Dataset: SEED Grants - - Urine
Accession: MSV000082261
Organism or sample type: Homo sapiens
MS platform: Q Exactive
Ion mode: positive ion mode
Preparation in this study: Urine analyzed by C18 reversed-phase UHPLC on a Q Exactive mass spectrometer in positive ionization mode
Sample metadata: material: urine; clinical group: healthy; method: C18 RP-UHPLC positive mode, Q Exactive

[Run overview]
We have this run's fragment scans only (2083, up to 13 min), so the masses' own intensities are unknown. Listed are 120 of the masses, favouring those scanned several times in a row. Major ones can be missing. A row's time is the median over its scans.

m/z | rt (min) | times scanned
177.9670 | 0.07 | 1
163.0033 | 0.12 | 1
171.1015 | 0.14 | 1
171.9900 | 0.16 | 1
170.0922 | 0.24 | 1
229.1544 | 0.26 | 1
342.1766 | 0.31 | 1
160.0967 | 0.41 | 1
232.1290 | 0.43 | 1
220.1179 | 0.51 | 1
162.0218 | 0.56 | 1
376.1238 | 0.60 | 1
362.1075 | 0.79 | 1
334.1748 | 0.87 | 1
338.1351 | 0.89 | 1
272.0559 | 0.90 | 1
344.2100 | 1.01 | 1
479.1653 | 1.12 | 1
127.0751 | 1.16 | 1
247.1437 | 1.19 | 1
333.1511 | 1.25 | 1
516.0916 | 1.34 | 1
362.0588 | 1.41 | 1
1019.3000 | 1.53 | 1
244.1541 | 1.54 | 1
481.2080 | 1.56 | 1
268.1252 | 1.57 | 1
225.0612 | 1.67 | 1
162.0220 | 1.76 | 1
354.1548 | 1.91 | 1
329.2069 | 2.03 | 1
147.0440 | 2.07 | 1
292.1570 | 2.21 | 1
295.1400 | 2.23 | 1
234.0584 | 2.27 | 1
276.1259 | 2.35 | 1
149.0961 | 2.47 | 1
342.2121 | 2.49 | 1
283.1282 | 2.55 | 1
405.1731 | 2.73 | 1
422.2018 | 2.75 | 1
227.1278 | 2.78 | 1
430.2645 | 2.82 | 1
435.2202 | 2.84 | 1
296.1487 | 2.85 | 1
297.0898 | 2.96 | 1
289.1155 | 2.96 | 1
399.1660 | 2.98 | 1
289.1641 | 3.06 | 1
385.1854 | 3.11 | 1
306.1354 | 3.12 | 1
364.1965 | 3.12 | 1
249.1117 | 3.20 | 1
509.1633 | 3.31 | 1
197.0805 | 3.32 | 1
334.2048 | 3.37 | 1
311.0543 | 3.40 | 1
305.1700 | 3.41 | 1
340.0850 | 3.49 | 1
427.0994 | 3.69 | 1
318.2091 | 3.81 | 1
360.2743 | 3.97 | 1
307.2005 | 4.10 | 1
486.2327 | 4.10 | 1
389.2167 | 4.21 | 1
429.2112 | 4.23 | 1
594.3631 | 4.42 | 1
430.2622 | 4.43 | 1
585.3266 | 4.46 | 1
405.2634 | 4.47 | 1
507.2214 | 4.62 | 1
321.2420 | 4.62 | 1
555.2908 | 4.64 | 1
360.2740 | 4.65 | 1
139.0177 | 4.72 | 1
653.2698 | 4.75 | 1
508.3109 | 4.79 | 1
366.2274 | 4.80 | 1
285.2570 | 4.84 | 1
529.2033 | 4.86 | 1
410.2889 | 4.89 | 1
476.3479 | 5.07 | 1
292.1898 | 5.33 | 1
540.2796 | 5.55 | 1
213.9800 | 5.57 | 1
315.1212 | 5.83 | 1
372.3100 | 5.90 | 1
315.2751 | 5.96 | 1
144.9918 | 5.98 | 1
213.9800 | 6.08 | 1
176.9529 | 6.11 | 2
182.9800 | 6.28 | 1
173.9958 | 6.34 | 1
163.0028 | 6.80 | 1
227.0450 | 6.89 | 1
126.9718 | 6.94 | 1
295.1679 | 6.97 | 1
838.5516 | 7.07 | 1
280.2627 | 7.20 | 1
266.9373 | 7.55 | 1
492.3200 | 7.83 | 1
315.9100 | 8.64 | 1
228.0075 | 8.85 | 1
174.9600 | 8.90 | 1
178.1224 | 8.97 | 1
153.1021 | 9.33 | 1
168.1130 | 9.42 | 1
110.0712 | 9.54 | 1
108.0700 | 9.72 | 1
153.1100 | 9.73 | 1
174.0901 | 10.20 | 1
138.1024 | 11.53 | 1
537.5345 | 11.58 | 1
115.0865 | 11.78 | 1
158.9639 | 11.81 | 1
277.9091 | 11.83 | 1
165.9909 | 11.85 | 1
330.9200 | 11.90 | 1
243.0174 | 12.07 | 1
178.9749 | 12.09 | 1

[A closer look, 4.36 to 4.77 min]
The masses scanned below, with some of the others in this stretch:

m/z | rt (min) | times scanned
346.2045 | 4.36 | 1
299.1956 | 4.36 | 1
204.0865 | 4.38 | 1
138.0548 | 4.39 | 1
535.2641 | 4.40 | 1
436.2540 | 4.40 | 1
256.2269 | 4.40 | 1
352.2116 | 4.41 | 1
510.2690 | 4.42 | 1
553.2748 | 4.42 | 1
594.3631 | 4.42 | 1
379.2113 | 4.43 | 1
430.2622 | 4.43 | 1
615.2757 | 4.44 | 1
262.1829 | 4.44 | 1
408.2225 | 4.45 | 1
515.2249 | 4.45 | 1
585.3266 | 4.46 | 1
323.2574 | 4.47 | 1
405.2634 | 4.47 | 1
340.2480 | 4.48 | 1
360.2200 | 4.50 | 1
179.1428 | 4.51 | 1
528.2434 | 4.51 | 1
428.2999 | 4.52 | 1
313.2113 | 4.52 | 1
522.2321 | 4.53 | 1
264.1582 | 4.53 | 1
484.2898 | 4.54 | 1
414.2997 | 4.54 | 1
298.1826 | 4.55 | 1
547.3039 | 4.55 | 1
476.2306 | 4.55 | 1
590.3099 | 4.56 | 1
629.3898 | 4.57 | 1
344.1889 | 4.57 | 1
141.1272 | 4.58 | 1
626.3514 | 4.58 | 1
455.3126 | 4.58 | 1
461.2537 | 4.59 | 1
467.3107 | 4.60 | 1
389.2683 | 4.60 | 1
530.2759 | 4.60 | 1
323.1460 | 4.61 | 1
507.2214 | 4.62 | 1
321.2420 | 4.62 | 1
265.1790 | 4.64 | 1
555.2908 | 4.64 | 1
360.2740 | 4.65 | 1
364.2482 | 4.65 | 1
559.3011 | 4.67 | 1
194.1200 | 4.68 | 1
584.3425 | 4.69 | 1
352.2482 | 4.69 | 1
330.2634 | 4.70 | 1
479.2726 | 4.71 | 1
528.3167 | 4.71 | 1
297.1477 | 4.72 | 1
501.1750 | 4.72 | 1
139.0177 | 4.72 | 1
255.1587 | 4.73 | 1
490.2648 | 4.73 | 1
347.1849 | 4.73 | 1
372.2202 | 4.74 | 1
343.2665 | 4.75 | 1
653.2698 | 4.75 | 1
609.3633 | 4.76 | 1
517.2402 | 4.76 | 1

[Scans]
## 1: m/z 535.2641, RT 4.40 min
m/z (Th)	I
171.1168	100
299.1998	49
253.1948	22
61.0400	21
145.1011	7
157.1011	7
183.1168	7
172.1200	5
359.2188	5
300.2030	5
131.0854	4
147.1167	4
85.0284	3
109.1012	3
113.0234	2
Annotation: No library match. Formula candidates: C27H39N2O9+ 0.43. Fragments with one fitting formula: 171.1168 C13H15+, 157.1011 C12H13+, 145.1011 C11H13+.

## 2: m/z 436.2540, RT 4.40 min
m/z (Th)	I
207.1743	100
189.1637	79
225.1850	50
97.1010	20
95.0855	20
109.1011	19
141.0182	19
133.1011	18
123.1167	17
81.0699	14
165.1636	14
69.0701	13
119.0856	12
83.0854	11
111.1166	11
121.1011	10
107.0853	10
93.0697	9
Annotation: Likely formula C20H34O9 ([M+NH4]+, ion C20H38NO9+). (p = 0.95).
Peaks: 225.1850 = C14H25O2+; 207.1743 = C14H23O+; 189.1637 = C14H21+; 165.1636 = C12H21+; 141.0182 = C6H5O4+; 133.1011 = C10H13+; 123.1167 = C9H15+; 121.1011 = C9H13+; 119.0856 = C9H11+; 111.1166 = C8H15+; 109.1011 = C8H13+; 107.0853 = C8H11+; 97.1010 = C7H13+; 95.0855 = C7H11+; 93.0697 = C7H9+; 83.0854 = C6H11+; 81.0699 = C6H9+; 69.0701 = C5H9+

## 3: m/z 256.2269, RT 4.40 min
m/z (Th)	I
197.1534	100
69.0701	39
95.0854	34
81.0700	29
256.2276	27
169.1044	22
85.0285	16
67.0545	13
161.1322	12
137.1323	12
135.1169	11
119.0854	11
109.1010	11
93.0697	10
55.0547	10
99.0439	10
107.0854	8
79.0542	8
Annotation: Likely formula C15H30NO2 ([M]+, ion C15H30NO2+). (p = 0.93).
Peaks: 256.2276 = C15H30NO2+ (precursor); 197.1534 = C12H21O2+ (C3H9N lost); 161.1322 = C12H17+; 137.1323 = C10H17+ (C5H13NO2 lost); 135.1169 = C10H15+; 119.0854 = C9H11+; 109.1010 = C8H13+ (C7H17NO2 lost); 107.0854 = C8H11+; 99.0439 = C5H7O2+ (C10H23N lost); 95.0854 = C7H11+ (C8H19NO2 lost); 93.0697 = C7H9+; 85.0285 = C4H5O2+ (C11H25N lost); 81.0700 = C6H9+ (C9H21NO2 lost); 79.0542 = C6H7+; 69.0701 = C5H9+ (C10H21NO2 lost); 67.0545 = C5H7+ (C10H23NO2 lost); 55.0547 = C4H7+

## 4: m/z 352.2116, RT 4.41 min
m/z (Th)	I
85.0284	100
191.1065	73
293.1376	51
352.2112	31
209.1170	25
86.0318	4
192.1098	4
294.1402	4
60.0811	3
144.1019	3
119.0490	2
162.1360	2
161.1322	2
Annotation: Ion formula C19H30NO5+; adduct and structure open. (p = 0.98).
Peaks: 352.2112 = C19H30NO5+ (precursor); 293.1376 = C16H21O5+ (C3H9N lost); 209.1170 = C12H17O3+ (C7H13NO2 lost); 191.1065 = C12H15O2+ (C7H15NO3 lost); 85.0284 = C4H5O2+

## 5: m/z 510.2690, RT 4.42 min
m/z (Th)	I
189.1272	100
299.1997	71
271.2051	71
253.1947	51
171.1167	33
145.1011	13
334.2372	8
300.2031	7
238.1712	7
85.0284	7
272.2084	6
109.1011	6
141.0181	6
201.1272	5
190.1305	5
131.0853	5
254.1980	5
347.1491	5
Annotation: Likely formula C26H36O9 ([M+NH4]+, ion C26H40NO9+). (p = 0.97). Class: Prenol lipids.
Peaks: 347.1491 = C19H23O6+ (C7H17NO3 lost); 334.2372 = C20H32NO3+ (C6H8O6 lost); 299.1997 = C20H27O2+; 271.2051 = C19H27O+; 253.1947 = C19H25+; 201.1272 = C14H17O+; 189.1272 = C13H17O+; 171.1167 = C13H15+; 145.1011 = C11H13+; 141.0181 = C6H5O4+; 131.0853 = C10H11+; 109.1011 = C8H13+; 85.0284 = C4H5O2+

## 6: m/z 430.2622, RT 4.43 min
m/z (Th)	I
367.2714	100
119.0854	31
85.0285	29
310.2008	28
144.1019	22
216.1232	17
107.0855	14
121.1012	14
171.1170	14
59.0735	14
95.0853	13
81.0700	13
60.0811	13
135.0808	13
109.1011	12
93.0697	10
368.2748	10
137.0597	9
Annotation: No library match. Formula candidates: C22H40NO5S+ 0.61. If C22H40NO5S+: assigned ions: 310.2008 C17H28NO4+, 216.1232 C10H18NO4+, 171.1170 C13H15+, 144.1019 C7H14NO2+, 137.0597 C8H9O2+, 135.0808 C9H11O+, 121.1012 C9H13+, 119.0854 C9H11+, 109.1011 C8H13+, 107.0855 C8H11+, 95.0853 C7H11+, 93.0697 C7H9+, 85.0285 C4H5O2+, 81.0700 C6H9+, 60.0811 C3H10N+.

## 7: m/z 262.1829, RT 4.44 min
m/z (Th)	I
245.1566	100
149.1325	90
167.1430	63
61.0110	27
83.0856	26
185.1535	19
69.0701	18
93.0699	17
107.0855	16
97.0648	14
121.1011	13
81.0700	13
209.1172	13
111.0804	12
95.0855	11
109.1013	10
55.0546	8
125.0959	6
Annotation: Level 4: C13H28NO2S+.
Peaks: 245.1566 = C13H25O2S+ (NH3 lost); 185.1535 = C11H21O2+ (C2H7NS lost); 167.1430 = C11H19O+; 149.1325 = C11H17+; 125.0959 = C8H13O+; 121.1011 = C9H13+; 111.0804 = C7H11O+; 109.1013 = C8H13+; 107.0855 = C8H11+; 97.0648 = C6H9O+; 95.0855 = C7H11+; 93.0699 = C7H9+; 83.0856 = C6H11+ (C7H17NO2S lost); 81.0700 = C6H9+; 69.0701 = C5H9+ (C8H19NO2S lost); 61.0110 = C2H5S+; 55.0546 = C4H7+

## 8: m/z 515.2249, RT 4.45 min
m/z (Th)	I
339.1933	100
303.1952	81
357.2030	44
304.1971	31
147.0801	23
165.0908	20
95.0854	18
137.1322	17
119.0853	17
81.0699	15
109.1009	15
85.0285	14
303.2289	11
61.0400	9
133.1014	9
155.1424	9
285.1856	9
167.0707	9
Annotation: Elutes with scan 5, and together they fit one molecule, C26H36O9, as [M+NH4]+ there and [M+Na]+ here. That would make the ion C26H36NaO9+.
Peaks: 357.2030 = C20H30NaO4+ (C6H6O5 lost); 339.1933 = C20H28NaO3+ (C6H8O6 lost); 303.2289 = C18H32NaO2+; 303.1952 = C19H27O3+; 285.1856 = C19H25O2+; 167.0707 = C9H11O3+; 165.0908 = C10H13O2+; 155.1424 = C10H19O+; 147.0801 = C10H11O+; 137.1322 = C10H17+; 133.1014 = C10H13+; 119.0853 = C9H11+; 109.1009 = C8H13+; 95.0854 = C7H11+; 85.0285 = C4H5O2+; 81.0699 = C6H9+

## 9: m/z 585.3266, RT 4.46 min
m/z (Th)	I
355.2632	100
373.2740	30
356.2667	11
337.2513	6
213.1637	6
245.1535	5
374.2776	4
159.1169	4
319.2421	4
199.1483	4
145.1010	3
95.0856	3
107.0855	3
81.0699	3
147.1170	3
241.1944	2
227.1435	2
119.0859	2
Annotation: Likely formula C30H48O11 ([M+H]+, ion C30H49O11+). (p = 0.71). Class: Steroids and steroid derivatives.
Peaks: 373.2740 = C24H37O3+; 355.2632 = C24H35O2+; 245.1535 = C16H21O2+; 213.1637 = C16H21+
Structure candidates for C30H48O11 [M+H]+, most likely first: hyocholate 6-O-(beta-glucuronate), CC(CCC(=O)O)C1CCC2C3C(O)C(OC4OC(C(=O)O)C(O)C(O)C4O)C4CC(O)CCC4(C)C3CCC12C, p=8%; CC(CCC(=O)O)C1CCC2C3C(OC4OC(C(=O)O)C(O)C(O)C4O)C(O)C4CC(O)CCC4(C)C3CCC12C, p=6%; not listed, p=86%

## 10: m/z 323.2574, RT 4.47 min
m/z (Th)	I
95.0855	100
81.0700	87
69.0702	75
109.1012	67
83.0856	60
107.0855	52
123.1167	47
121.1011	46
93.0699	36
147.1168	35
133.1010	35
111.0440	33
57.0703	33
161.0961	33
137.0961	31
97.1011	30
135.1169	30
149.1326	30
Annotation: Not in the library, but it fragments like FA 20:4 offset by +18.0106 = +H2O. That gives C20H35O3+. Reads as water added: a hydrated form, or a less dehydrated ion of the same compound. The link is tentative.
Peaks: 161.0961 = C11H13O+; 149.1326 = C11H17+ (C9H18O3 lost); 147.1168 = C11H15+ (C9H20O3 lost); 137.0961 = C9H13O+ (C11H22O2 lost); 135.1169 = C10H15+ (C10H20O3 lost); 133.1010 = C10H13+ (C10H22O3 lost); 123.1167 = C9H15+; 121.1011 = C9H13+; 109.1012 = C8H13+; 107.0855 = C8H11+; 97.1011 = C7H13+; 95.0855 = C7H11+; 93.0699 = C7H9+; 83.0856 = C6H11+; 81.0700 = C6H9+; 69.0702 = C5H9+; 57.0703 = C4H9+

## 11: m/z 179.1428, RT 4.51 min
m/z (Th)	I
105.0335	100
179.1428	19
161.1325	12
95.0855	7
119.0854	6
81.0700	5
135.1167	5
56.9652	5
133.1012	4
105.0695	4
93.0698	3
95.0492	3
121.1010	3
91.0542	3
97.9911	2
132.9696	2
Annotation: Ion formula C12H19O+; adduct and structure open. Possibly formed in the source. Much of the strong signal is not assigned to this ion.

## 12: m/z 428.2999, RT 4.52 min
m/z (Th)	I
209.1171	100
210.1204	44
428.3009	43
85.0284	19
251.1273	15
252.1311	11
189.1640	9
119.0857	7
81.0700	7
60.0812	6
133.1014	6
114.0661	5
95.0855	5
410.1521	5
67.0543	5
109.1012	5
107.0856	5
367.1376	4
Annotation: Ion formula probably C23H42NO6+. A better scan would help confirm this. (p = 0.77).
Peaks: 428.3009 = C23H42NO6+ (precursor); 209.1171 = C12H17O3+; 189.1640 = C14H21+; 133.1014 = C10H13+; 119.0857 = C9H11+; 109.1012 = C8H13+; 107.0856 = C8H11+; 95.0855 = C7H11+; 85.0284 = C4H5O2+; 81.0700 = C6H9+; 67.0543 = C5H7+; 60.0812 = C3H10N+

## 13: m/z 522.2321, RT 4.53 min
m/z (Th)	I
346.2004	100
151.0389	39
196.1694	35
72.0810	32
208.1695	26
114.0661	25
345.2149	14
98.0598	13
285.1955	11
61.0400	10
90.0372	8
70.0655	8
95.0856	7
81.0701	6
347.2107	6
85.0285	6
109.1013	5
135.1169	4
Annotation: Ion formula probably C26H36NO10+. (p = 0.66).
Peaks: 346.2004 = C20H28NO4+ (C6H8O6 lost); 208.1695 = C13H22NO+; 196.1694 = C12H22NO+; 151.0389 = C8H7O3+; 135.1169 = C10H15+; 109.1013 = C8H13+; 98.0598 = C5H8NO+; 95.0856 = C7H11+; 85.0285 = C4H5O2+; 81.0701 = C6H9+; 72.0810 = C4H10N+; 70.0655 = C4H8N+

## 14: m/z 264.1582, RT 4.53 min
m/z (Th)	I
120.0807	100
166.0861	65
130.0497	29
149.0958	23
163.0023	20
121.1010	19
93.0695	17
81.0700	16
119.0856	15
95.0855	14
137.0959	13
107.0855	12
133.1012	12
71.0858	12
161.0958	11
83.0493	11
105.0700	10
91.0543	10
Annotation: Likely Phe-C6:0, CCCCCC(=O)NC(Cc1ccccc1)C(=O)O or a close isomer (C15H21NO3, [M+H]+). (p = 0.75). Class: Carboxylic acids and derivatives.
Peaks: 166.0861 = C9H12NO2+ (C6H10O lost); 161.0958 = C11H13O+ (C4H9NO2 lost); 149.0958 = C10H13O+ (C5H9NO2 lost); 137.0959 = C9H13O+ (C6H9NO2 lost); 133.1012 = C10H13+ (C5H9NO3 lost); 130.0497 = C5H8NO3+ (C10H14 lost); 121.1010 = C9H13+ (C6H9NO3 lost); 120.0807 = C8H10N+ (C7H12O3 lost); 119.0856 = C9H11+ (C6H11NO3 lost); 107.0855 = C8H11+ (C7H11NO3 lost); 105.0700 = C8H9+ (C7H13NO3 lost); 95.0855 = C7H11+ (C8H11NO3 lost); 93.0695 = C7H9+ (C8H13NO3 lost); 91.0543 = C7H7+ (C8H15NO3 lost); 83.0493 = C5H7O+ (C10H15NO2 lost); 81.0700 = C6H9+ (C9H13NO3 lost); 71.0858 = C5H11+ (C10H11NO3 lost)
Structure candidates for C15H21NO3 [M+H]+, most likely first: Phe-C6:0, CCCCCC(=O)NC(Cc1ccccc1)C(=O)O, p=42%; not listed, p=58%

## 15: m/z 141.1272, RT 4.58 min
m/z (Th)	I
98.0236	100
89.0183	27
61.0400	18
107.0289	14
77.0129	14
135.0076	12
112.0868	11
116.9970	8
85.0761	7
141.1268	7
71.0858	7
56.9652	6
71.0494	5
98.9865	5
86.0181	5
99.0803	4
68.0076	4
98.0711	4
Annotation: Likely formula C9H16O ([M+H]+, ion C9H17O+). Much of the strong signal is not assigned to this ion.

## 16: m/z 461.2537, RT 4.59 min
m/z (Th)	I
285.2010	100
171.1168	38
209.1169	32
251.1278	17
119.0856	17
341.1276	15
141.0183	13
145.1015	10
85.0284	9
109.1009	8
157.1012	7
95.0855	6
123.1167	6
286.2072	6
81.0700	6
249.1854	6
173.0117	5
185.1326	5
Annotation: Ion formula C26H37O7+; adduct and structure open. A better scan would help confirm this. (p = 0.92).
Peaks: 251.1278 = C14H19O4+; 249.1854 = C16H25O2+; 209.1169 = C12H17O3+; 185.1326 = C14H17+; 171.1168 = C13H15+; 157.1012 = C12H13+; 145.1015 = C11H13+; 141.0183 = C6H5O4+; 123.1167 = C9H15+; 119.0856 = C9H11+; 109.1009 = C8H13+; 95.0855 = C7H11+; 85.0284 = C4H5O2+; 81.0700 = C6H9+

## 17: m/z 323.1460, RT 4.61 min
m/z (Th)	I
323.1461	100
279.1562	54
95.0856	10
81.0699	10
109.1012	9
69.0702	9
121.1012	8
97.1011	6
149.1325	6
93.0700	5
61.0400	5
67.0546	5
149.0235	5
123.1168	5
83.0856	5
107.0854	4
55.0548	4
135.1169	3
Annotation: Ion formula probably C15H24NaO6+. (p = 0.85).
Peaks: 323.1461 = C15H24NaO6+ (precursor); 279.1562 = C14H24NaO4+ (CO2 lost); 149.1325 = C11H17+ (C4H7NaO6 lost); 149.0235 = C8H5O3+; 135.1169 = C10H15+ (C5H9NaO6 lost); 123.1168 = C9H15+; 121.1012 = C9H13+; 109.1012 = C8H13+; 107.0854 = C8H11+; 97.1011 = C7H13+; 95.0856 = C7H11+; 93.0700 = C7H9+; 83.0856 = C6H11+; 81.0699 = C6H9+; 69.0702 = C5H9+; 67.0546 = C5H7+; 55.0548 = C4H7+

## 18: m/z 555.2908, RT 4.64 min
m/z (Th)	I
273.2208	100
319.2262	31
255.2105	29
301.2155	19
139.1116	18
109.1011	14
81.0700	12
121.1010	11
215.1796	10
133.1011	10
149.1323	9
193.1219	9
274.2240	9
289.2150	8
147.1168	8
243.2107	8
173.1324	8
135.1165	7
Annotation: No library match. Formula candidates: C27H43N2O10+ 0.48. Fragments with one fitting formula: 173.1324 C13H17+, 149.1323 C11H17+, 147.1168 C11H15+, 139.1116 C9H15O+, 135.1165 C10H15+, 133.1011 C10H13+, 121.1010 C9H13+, 109.1011 C8H13+, 81.0700 C6H9+.

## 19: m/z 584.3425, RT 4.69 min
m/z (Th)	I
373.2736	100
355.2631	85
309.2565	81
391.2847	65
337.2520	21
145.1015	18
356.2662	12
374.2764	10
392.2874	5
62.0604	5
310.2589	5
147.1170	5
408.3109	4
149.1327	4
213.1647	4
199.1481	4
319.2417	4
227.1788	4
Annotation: Likely formula C30H46O10 ([M+NH4]+, ion C30H50NO10+). (p = 0.95). Class: Steroids and steroid derivatives.
Peaks: 408.3109 = C24H42NO4+ (C6H8O6 lost); 391.2847 = C24H39O4+ (C6H11NO6 lost); 373.2736 = C24H37O3+; 355.2631 = C24H35O2+; 309.2565 = C23H33+; 149.1327 = C11H17+; 147.1170 = C11H15+; 145.1015 = C11H13+

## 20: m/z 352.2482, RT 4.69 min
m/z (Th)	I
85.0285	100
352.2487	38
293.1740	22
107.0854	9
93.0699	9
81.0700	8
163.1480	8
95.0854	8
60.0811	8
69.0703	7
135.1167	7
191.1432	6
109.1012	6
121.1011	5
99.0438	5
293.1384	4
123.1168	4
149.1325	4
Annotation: [M+H]+ of CAR 13:3, C20H33NO4 (rule-based lipid annotation). Double-bond position and branching are not determined.
Peaks: 352.2487 = C20H34NO4+ (precursor); 293.1740 = C17H25O4+ (C3H9N lost); 191.1432 = C13H19O+ (C7H15NO3 lost); 163.1480 = C12H19+ (C8H15NO4 lost); 135.1167 = C10H15+; 121.1011 = C9H13+; 109.1012 = C8H13+; 107.0854 = C8H11+; 99.0438 = C5H7O2+; 95.0854 = C7H11+; 93.0699 = C7H9+; 85.0285 = C4H5O2+; 81.0700 = C6H9+; 69.0703 = C5H9+; 60.0811 = C3H10N+

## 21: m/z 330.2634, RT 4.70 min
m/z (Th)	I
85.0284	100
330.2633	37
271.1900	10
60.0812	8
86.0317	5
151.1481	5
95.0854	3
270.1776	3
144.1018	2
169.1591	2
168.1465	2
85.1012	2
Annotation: [M+H]+ of CAR 11:0, C18H35NO4 (rule-based lipid annotation). Branching and the place of the chain on the backbone are not determined.
Peaks: 330.2633 = C18H36NO4+ (precursor); 271.1900 = C15H27O4+ (C3H9N lost); 151.1481 = C11H19+ (C7H17NO4 lost); 85.0284 = C4H5O2+; 60.0812 = C3H10N+

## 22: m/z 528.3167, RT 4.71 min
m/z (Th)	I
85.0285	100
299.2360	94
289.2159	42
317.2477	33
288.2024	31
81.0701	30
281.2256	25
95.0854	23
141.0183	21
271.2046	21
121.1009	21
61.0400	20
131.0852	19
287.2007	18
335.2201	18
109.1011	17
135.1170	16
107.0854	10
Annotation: Ion formula probably C27H46NO9+. (p = 0.60).
Peaks: 317.2477 = C21H33O2+; 299.2360 = C21H31O+; 289.2159 = C19H29O2+; 287.2007 = C19H27O2+; 281.2256 = C21H29+; 271.2046 = C19H27O+; 141.0183 = C6H5O4+; 135.1170 = C10H15+; 131.0852 = C10H11+; 121.1009 = C9H13+; 109.1011 = C8H13+; 107.0854 = C8H11+; 95.0854 = C7H11+; 85.0285 = C4H5O2+; 81.0701 = C6H9+

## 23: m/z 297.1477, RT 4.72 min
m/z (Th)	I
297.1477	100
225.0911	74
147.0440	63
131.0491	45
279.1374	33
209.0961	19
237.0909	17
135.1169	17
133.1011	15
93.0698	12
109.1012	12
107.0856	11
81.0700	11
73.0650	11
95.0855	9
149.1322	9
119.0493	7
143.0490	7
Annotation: Ion formula probably C19H21O3+. (p = 0.59).
Peaks: 297.1477 = C19H21O3+ (precursor); 279.1374 = C19H19O2+ (H2O lost); 237.0909 = C16H13O2+ (C3H8O lost); 225.0911 = C15H13O2+ (C4H8O lost); 209.0961 = C15H13O+ (C4H8O2 lost); 149.1322 = C11H17+ (C8H4O3 lost); 147.0440 = C9H7O2+ (C10H14O lost); 143.0490 = C10H7O+ (C9H14O2 lost); 135.1169 = C10H15+ (C9H6O3 lost); 133.1011 = C10H13+ (C9H8O3 lost); 131.0491 = C9H7O+ (C10H14O2 lost); 119.0493 = C8H7O+ (C11H14O2 lost); 109.1012 = C8H13+ (C11H8O3 lost); 107.0856 = C8H11+ (C11H10O3 lost); 95.0855 = C7H11+; 93.0698 = C7H9+; 81.0700 = C6H9+; 73.0650 = C4H9O+

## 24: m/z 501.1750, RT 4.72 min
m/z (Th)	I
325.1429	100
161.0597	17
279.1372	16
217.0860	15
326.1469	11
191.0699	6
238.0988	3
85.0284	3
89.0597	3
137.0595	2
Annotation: Ion formula probably C26H29O10+. (p = 0.81).
Peaks: 325.1429 = C20H21O4+ (C6H8O6 lost); 279.1372 = C19H19O2+; 217.0860 = C13H13O3+; 191.0699 = C11H11O3+; 161.0597 = C10H9O2+

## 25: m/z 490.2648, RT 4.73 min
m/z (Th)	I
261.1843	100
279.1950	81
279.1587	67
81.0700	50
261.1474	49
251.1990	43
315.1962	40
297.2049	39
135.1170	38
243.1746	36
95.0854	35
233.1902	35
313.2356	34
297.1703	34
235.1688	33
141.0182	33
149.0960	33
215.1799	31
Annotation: Likely formula C23H36O10 ([M+NH4]+, ion C23H40NO10+). (p = 0.96).
Peaks: 315.1962 = C20H27O3+; 297.2049 = C17H29O4+ (C6H11NO6 lost); 297.1703 = C16H25O5+ (C7H15NO5 lost); 279.1950 = C17H27O3+; 279.1587 = C16H23O4+; 261.1843 = C17H25O2+; 261.1474 = C16H21O3+; 243.1746 = C17H23O+; 235.1688 = C15H23O2+; 233.1902 = C16H25O+; 215.1799 = C16H23+; 149.0960 = C10H13O+; 141.0182 = C6H5O4+; 135.1170 = C10H15+; 95.0854 = C7H11+; 81.0700 = C6H9+

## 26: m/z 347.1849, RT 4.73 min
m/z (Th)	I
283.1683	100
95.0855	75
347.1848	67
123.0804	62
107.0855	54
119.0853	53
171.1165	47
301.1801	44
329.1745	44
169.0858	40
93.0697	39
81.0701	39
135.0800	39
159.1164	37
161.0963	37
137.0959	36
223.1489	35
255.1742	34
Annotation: Ion formula C20H27O5+; adduct and structure open. (p = 1.00).
Peaks: 347.1848 = C20H27O5+ (precursor); 329.1745 = C20H25O4+ (H2O lost); 301.1801 = C19H25O3+ (CH2O2 lost); 283.1683 = C19H23O2+ (CH2O2 + H2O lost); 255.1742 = C18H23O+ (C2H4O4 lost); 223.1489 = C17H19+ (C3H8O5 lost); 171.1165 = C13H15+ (C7H12O5 lost); 169.0858 = C9H13O3+ (C11H14O2 lost); 161.0963 = C11H13O+ (C9H14O4 lost); 159.1164 = C12H15+ (C8H12O5 lost); 137.0959 = C9H13O+; 135.0800 = C9H11O+; 123.0804 = C8H11O+; 119.0853 = C9H11+; 107.0855 = C8H11+; 95.0855 = C7H11+; 93.0697 = C7H9+; 81.0701 = C6H9+

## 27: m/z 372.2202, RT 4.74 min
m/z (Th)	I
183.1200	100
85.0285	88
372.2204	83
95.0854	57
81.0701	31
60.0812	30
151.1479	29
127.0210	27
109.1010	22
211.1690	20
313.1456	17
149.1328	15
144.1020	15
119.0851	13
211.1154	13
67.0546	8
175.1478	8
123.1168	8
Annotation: C19H34NO4S+ fits the precursor's mass; [M+H]+ of C19H33NO4S. Structure not assigned.
Peaks: 372.2204 = C19H34NO4S+ (precursor); 313.1456 = C16H25O4S+ (C3H9N lost); 211.1690 = C13H23O2+ (C6H11NO2S lost); 211.1154 = C12H19OS+ (C7H15NO3 lost); 183.1200 = C11H19S+ (C8H15NO4 lost); 175.1478 = C13H19+ (C6H15NO4S lost); 151.1479 = C11H19+; 149.1328 = C11H17+; 144.1020 = C7H14NO2+; 127.0210 = C6H7OS+; 123.1168 = C9H15+; 119.0851 = C9H11+; 109.1010 = C8H13+; 95.0854 = C7H11+; 85.0285 = C4H5O2+; 81.0701 = C6H9+; 67.0546 = C5H7+; 60.0812 = C3H10N+

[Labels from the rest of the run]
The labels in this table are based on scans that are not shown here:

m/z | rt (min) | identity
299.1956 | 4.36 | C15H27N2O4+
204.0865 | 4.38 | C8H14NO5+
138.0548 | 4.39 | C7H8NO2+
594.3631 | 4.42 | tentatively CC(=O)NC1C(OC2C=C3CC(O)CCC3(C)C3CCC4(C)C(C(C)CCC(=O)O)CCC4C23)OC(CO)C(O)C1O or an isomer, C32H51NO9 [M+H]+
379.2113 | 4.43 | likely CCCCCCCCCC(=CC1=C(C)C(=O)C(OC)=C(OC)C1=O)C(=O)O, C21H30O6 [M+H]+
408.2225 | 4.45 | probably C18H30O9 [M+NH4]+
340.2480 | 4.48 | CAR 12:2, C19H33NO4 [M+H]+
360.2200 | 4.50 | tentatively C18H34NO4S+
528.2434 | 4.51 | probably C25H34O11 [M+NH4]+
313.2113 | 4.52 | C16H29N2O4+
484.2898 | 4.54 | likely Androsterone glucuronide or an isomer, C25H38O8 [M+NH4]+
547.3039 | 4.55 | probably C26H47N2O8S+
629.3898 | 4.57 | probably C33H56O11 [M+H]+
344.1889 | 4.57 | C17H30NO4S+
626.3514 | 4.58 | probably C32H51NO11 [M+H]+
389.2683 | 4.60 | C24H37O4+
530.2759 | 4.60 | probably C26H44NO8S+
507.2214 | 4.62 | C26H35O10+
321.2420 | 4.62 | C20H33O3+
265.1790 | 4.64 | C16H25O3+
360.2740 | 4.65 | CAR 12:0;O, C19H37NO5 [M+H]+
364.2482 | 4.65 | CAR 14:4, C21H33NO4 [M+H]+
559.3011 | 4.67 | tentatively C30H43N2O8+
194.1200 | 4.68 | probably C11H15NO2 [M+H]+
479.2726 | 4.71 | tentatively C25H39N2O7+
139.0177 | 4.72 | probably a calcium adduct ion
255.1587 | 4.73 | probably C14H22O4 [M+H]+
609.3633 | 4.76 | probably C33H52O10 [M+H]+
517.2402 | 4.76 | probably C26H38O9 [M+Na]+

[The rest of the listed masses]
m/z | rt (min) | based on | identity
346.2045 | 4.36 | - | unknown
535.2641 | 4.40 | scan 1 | unknown
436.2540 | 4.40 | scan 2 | probably C20H34O9 [M+NH4]+
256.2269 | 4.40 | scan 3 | probably C15H30NO2 [M]+
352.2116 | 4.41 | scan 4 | C19H30NO5+
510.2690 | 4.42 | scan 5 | probably C26H36O9 [M+NH4]+
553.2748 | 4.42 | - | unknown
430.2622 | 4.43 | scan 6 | unknown
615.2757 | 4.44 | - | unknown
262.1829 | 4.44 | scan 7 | C13H28NO2S+
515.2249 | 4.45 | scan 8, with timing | probably [M+Na]+ of the molecule that gives 510.2690 (C26H36O9)
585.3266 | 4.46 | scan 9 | probably C30H48O11 [M+H]+
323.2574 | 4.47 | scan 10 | C20H35O3+
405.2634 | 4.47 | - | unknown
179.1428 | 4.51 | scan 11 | probably C12H19O+ (the spectrum may be mixed)
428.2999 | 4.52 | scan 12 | tentatively C23H42NO6+
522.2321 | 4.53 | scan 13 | tentatively C26H36NO10+
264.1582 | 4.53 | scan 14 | likely Phe-C6:0 or an isomer, C15H21NO3 [M+H]+
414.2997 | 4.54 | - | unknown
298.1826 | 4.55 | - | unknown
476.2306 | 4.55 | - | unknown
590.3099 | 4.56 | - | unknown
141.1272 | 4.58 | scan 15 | probably C9H16O [M+H]+ (the spectrum may be mixed)
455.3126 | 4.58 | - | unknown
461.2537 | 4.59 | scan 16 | probably C26H37O7+
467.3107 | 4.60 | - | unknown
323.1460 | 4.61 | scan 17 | tentatively C15H24NaO6+
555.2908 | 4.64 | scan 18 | unknown
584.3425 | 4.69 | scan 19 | probably C30H46O10 [M+NH4]+
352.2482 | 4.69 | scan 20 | CAR 13:3, C20H33NO4 [M+H]+
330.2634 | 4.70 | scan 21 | CAR 11:0, C18H35NO4 [M+H]+
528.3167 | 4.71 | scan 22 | tentatively C27H46NO9+
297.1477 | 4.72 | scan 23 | tentatively C19H21O3+
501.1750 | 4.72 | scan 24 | tentatively C26H29O10+
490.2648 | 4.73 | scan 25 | probably C23H36O10 [M+NH4]+
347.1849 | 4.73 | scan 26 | C20H27O5+
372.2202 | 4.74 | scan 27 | probably C19H33NO4S [M+H]+
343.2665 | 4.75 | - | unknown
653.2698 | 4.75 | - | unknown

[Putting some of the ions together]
- At 4.42 min, 2 masses probably come from one molecule, C26H36O9: 510.2690 [M+NH4]+ and 515.2249 [M+Na]+.